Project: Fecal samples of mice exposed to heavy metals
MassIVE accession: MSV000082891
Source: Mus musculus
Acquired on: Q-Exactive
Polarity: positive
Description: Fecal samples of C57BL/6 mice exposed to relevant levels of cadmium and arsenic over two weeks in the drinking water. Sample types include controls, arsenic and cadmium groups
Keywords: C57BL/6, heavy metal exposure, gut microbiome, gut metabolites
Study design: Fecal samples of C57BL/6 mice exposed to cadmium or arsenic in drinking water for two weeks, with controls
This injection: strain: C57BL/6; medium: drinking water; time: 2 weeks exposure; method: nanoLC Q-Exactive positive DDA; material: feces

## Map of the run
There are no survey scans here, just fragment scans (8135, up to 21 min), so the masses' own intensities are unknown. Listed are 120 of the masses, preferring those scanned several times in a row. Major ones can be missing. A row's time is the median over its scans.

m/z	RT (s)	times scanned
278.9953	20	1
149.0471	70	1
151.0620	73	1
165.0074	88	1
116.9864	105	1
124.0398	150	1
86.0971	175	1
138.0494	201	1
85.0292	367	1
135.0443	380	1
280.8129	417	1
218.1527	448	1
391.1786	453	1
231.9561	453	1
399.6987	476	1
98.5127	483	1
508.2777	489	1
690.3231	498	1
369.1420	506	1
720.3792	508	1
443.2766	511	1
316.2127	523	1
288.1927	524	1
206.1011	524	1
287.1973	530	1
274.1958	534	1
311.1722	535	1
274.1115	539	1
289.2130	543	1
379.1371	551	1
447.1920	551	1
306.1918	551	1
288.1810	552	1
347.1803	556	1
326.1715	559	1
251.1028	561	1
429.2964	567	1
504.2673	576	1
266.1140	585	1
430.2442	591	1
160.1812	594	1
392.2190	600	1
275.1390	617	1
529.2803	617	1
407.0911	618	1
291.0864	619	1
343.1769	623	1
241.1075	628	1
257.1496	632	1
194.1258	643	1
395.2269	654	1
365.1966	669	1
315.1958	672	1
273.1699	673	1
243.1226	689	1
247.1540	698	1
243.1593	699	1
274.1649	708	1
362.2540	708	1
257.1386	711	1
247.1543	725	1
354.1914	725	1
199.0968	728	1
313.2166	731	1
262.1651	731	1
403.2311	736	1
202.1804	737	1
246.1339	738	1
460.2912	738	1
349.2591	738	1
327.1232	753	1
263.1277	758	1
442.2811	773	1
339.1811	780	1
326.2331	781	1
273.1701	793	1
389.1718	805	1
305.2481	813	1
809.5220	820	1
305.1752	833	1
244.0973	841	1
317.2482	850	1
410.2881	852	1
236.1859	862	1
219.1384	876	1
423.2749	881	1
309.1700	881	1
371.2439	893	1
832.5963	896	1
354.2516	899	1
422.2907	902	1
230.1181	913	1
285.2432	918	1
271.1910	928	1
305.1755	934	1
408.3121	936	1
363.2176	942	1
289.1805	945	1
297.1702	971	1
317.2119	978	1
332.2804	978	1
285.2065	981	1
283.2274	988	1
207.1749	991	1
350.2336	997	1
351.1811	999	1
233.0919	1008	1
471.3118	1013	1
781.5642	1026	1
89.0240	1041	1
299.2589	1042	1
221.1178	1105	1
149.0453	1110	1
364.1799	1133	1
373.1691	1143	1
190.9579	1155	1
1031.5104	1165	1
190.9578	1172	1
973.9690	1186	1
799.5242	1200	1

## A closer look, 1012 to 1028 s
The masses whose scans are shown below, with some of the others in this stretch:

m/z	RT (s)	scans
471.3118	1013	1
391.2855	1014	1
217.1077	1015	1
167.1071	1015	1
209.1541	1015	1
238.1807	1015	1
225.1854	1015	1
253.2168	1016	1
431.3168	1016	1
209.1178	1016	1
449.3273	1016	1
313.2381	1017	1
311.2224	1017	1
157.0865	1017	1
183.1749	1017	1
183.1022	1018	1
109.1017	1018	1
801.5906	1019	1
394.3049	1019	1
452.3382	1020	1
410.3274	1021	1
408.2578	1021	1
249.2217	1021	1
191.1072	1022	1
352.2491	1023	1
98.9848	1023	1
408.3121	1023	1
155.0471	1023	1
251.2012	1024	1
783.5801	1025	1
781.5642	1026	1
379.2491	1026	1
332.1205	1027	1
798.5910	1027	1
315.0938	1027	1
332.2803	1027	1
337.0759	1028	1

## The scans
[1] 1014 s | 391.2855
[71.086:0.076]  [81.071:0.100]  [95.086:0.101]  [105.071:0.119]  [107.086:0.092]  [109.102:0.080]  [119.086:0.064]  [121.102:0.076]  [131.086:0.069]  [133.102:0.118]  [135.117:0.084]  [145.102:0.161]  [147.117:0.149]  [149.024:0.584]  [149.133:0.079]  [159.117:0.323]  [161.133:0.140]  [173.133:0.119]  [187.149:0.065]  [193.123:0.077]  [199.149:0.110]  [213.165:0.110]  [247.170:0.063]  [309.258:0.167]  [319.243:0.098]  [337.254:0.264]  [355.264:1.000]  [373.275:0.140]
Fragments: 355.264 C24H35O2+, 149.024 C8H5O3+. Ion C24H39O4+, likely [M+H]+ of C24H38O4; structure open. Class: Steroids and steroid derivatives.
Chance of each structure for C24H38O4 [M+H]+:
- CC(CCC(=O)O)C1CCC2C3CC(=O)C4CC(O)CCC4(C)C3CCC12C, p=0.09
- 3beta,7beta-Dihydroxychol-5-en-24-oic Acid, CC(CCC(=O)O)C1CCC2C3C(O)C=C4CC(O)CCC4(C)C3CCC12C, p=0.05
- other, p=0.86

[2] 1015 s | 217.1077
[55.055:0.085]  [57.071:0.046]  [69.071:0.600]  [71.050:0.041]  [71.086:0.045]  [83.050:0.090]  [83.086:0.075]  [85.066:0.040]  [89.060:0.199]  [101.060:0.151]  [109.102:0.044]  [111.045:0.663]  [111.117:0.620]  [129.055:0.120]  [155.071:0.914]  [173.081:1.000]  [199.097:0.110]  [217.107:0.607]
Ion formula probably C10H17O5+.

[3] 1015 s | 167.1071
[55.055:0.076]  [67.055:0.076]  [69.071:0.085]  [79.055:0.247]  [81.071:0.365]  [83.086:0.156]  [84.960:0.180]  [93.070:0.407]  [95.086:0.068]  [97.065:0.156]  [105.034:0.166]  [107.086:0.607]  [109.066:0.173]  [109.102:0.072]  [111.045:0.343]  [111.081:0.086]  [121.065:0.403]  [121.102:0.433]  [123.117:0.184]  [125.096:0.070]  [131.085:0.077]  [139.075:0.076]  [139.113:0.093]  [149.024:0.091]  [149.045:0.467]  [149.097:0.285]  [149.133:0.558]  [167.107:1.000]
The ion is C10H15O2+. May be an in-source fragment.

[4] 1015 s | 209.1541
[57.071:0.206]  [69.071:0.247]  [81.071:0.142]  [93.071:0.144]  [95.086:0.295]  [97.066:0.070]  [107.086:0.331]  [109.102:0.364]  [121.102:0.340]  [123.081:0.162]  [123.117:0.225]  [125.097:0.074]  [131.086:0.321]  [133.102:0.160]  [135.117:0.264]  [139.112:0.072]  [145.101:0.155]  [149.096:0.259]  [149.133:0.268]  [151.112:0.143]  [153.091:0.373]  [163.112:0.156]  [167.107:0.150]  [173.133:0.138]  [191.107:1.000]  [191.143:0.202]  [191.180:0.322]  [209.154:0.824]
The ion is C13H21O2+.

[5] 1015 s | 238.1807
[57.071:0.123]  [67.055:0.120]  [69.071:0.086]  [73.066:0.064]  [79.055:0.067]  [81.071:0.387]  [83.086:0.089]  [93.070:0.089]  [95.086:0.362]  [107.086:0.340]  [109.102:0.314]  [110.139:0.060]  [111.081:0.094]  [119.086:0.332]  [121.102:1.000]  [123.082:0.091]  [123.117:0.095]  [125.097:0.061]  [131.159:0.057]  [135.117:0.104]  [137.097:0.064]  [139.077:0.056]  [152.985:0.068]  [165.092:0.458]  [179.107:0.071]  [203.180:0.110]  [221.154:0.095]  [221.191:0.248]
The ion is C14H24NO2+.

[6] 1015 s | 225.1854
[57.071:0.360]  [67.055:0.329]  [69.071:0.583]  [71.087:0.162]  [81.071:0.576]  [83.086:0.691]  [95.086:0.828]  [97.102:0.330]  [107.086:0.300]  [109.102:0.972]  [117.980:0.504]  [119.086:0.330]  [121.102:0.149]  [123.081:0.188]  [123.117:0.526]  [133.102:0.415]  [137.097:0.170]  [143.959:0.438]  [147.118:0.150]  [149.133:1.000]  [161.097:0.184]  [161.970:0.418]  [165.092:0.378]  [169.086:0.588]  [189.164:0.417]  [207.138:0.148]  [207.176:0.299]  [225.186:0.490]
Fragment formulas: 149.133 C11H17+, 109.102 C8H13+, 95.086 C7H11+. The ion is C14H25O2+.

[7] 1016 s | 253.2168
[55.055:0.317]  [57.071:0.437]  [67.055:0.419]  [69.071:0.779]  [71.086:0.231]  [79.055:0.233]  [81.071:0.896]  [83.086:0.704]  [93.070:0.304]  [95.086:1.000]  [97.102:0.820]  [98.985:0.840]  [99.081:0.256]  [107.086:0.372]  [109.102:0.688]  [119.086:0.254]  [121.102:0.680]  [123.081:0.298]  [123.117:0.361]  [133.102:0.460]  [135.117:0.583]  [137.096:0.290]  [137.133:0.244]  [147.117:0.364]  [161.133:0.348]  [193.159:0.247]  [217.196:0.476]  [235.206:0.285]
The ion is C16H29O2+.

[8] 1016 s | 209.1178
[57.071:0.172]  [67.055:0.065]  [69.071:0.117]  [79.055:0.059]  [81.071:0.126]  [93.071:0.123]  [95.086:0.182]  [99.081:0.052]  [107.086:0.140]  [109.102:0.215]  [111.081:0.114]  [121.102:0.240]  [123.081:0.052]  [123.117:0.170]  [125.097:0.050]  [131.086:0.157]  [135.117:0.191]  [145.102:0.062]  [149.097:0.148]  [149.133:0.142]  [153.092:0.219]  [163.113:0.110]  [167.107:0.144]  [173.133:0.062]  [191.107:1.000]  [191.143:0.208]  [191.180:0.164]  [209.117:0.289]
Ion C12H17O3+, likely [M+H]+ of C12H16O3; structure open.

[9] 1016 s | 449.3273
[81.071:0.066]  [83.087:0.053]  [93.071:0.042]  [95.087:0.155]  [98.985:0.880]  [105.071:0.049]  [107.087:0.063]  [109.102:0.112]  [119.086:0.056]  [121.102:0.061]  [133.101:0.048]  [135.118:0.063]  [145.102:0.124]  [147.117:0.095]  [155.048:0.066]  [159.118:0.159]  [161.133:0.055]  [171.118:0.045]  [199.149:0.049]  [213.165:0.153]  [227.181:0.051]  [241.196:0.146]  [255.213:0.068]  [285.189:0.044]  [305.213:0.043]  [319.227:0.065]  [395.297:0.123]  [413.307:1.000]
Fragment formulas: 413.307 C27H41O3+, 159.118 C12H15+, 95.087 C7H11+. The ion is C27H45O5+. Class: Steroids and steroid derivatives.

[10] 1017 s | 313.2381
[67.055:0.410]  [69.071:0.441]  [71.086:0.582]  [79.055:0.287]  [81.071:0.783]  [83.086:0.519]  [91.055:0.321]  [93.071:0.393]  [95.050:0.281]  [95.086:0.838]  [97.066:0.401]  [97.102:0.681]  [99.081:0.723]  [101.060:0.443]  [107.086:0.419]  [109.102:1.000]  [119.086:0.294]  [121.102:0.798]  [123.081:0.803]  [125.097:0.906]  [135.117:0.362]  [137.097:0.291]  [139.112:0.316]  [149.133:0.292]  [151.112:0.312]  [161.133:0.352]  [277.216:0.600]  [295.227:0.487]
Fragment formulas: 125.097 C8H13O+, 123.081 C8H11O+, 109.102 C8H13+, 95.086 C7H11+. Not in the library, but it fragments like FA 18:2;O offset by +15.9949 = +O. Formula C18H32O4, [M+H]+. Most simply an extra oxygen (hydroxylated or oxidized form), position undetermined. The formula is firmer than the structure.

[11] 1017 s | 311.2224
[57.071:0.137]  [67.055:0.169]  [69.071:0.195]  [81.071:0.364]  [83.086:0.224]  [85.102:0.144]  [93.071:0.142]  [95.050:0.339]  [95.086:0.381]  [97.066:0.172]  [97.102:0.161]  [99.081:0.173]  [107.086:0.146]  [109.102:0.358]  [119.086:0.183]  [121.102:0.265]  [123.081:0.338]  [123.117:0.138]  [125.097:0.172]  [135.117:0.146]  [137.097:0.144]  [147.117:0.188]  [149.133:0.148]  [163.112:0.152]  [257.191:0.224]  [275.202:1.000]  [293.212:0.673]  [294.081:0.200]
The ion is C18H31O4+.

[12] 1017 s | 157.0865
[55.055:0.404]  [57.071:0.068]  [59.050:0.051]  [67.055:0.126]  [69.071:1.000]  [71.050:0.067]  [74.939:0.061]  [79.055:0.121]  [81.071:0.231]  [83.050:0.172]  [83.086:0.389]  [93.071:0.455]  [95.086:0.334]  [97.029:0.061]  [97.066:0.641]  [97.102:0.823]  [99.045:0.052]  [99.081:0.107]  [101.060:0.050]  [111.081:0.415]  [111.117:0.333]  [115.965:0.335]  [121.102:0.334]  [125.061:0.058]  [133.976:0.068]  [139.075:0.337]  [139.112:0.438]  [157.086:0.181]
Fragments: 111.081 C7H11O+, 97.066 C6H9O+, 93.071 C7H9+, 69.071 C5H9+. The ion is C8H13O3+.

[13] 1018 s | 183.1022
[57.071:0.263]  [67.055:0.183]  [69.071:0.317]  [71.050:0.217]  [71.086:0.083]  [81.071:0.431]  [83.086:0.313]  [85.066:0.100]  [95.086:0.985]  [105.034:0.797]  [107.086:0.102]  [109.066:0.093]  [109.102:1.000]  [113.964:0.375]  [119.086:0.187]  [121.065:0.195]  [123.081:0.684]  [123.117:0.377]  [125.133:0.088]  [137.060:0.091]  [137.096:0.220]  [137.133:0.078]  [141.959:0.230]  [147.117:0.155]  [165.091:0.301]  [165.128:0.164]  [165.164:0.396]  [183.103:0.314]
Fragments: 109.102 C8H13+, 105.034 C7H5O+, 95.086 C7H11+. Ion C10H15O3+, likely [M+H]+ of C10H14O3; structure open.

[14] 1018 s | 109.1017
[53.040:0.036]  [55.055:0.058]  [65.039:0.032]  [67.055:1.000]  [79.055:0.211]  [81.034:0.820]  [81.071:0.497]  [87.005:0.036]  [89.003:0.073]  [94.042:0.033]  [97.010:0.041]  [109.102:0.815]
Peaks explained: 81.071 C6H9+, 67.055 C5H7+. The ion is C8H13+.

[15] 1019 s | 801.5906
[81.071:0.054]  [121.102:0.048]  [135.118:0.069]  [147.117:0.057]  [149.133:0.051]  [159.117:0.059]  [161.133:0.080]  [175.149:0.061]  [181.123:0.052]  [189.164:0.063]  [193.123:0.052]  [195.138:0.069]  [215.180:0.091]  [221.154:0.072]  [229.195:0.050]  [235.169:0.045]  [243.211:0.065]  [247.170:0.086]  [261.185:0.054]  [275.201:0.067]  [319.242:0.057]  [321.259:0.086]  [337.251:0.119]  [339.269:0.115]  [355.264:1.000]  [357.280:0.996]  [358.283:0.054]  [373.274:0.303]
Fragments with one fitting formula: 161.133 C12H17+, 159.117 C12H15+, 147.117 C11H15+, 135.118 C10H15+, 81.071 C6H9+.

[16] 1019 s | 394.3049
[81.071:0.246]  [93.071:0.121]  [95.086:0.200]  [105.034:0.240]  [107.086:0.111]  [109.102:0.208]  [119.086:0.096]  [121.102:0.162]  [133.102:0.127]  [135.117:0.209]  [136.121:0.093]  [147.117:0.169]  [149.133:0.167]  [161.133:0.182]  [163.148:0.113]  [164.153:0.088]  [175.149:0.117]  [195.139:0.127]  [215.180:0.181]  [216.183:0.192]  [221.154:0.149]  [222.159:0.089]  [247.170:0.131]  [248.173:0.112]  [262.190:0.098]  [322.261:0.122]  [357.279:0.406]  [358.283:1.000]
Fragments with one fitting formula: 161.133 C12H17+, 135.117 C10H15+, 109.102 C8H13+, 95.086 C7H11+, 81.071 C6H9+.

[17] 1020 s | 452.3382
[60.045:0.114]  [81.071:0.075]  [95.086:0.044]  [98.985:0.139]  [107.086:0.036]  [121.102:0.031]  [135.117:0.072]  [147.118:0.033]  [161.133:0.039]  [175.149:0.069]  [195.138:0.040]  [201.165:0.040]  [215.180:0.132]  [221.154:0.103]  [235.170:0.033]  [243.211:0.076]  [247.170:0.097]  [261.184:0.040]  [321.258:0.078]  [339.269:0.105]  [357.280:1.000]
Ion C26H46NO5+, likely [M+NH4]+ of C26H42O5; structure open. Class: Steroids and steroid derivatives.
Chance of each structure for C26H42O5 [M+NH4]+:
- CC(=O)OC1CC2CC(O)CCC2(C)C2CCC3(C)C(C(C)CCC(=O)O)CCC3C12, p=0.11
- CC(=O)OC1CCC2(C)C(CCC3C2CC(O)C2(C)C(C(C)CCC(=O)O)CCC32)C1, p=0.10
- CC(=O)OC1CCC2(C)C(C1)CC(O)C1C2CCC2(C)C(C(C)CCC(=O)O)CCC12, p=0.09
- CC(=O)OC1CC2C(CCC3CC(O)CCC32C)C2CCC(C(C)CCC(=O)O)C12C, p=0.05
- other, p=0.65

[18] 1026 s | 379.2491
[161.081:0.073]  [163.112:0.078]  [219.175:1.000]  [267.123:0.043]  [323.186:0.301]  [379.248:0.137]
Assigned ions: 323.186 C18H27O5+, 219.175 C15H23O+, 163.112 C11H15O+. Ion formula probably C22H35O5+.

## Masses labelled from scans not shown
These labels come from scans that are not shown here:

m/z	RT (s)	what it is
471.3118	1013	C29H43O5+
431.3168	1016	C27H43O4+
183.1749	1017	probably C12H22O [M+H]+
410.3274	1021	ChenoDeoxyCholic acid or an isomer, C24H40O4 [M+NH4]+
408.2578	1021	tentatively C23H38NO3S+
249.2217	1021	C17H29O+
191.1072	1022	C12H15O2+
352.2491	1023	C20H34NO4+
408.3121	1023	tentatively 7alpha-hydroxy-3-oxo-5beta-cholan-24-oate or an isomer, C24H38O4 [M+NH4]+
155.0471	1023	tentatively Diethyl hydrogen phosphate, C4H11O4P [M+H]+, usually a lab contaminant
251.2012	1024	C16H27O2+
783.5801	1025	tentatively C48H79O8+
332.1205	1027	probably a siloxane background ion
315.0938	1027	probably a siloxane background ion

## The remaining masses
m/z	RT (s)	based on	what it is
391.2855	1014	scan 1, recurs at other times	probably C24H38O4 [M+H]+ (perhaps background, or a peak's tail)
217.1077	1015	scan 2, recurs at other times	tentatively C10H17O5+ (perhaps background, or a peak's tail)
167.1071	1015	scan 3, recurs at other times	C10H15O2+ (perhaps background, or a peak's tail)
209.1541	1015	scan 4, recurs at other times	C13H21O2+ (perhaps background, or a peak's tail)
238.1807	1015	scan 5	C14H24NO2+
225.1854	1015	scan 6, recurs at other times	C14H25O2+ (perhaps background, or a peak's tail)
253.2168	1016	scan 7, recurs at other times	C16H29O2+ (perhaps background, or a peak's tail)
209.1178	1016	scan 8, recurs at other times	probably C12H16O3 [M+H]+ (perhaps background, or a peak's tail)
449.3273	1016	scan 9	C27H45O5+
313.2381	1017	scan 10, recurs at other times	probably C18H32O4 [M+H]+ (perhaps background, or a peak's tail)
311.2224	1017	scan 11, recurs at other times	C18H31O4+ (perhaps background, or a peak's tail)
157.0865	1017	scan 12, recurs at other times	C8H13O3+ (perhaps background, or a peak's tail)
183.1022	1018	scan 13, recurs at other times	probably C10H14O3 [M+H]+ (perhaps background, or a peak's tail)
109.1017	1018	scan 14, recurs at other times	C8H13+ (perhaps background, or a peak's tail)
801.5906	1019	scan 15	unassigned
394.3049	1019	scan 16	unassigned
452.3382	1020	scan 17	probably C26H42O5 [M+NH4]+
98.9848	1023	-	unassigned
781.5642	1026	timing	probably [2M+H]+ of the molecule that gives 408.3121 (tentatively 7alpha-hydroxy-3-oxo-5beta-cholan-24-oate or an isomer)
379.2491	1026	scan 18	tentatively C22H35O5+
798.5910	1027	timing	probably [2M+NH4]+ of the molecule that gives 408.3121 (tentatively 7alpha-hydroxy-3-oxo-5beta-cholan-24-oate or an isomer)
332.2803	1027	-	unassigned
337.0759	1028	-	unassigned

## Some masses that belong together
- At 1023 s, 3 masses probably come from one molecule, tentatively 7alpha-hydroxy-3-oxo-5beta-cholan-24-oate or an isomer (C24H38O4): 408.3121 [M+NH4]+, 781.5642 [2M+H]+ and 798.5910 [2M+NH4]+.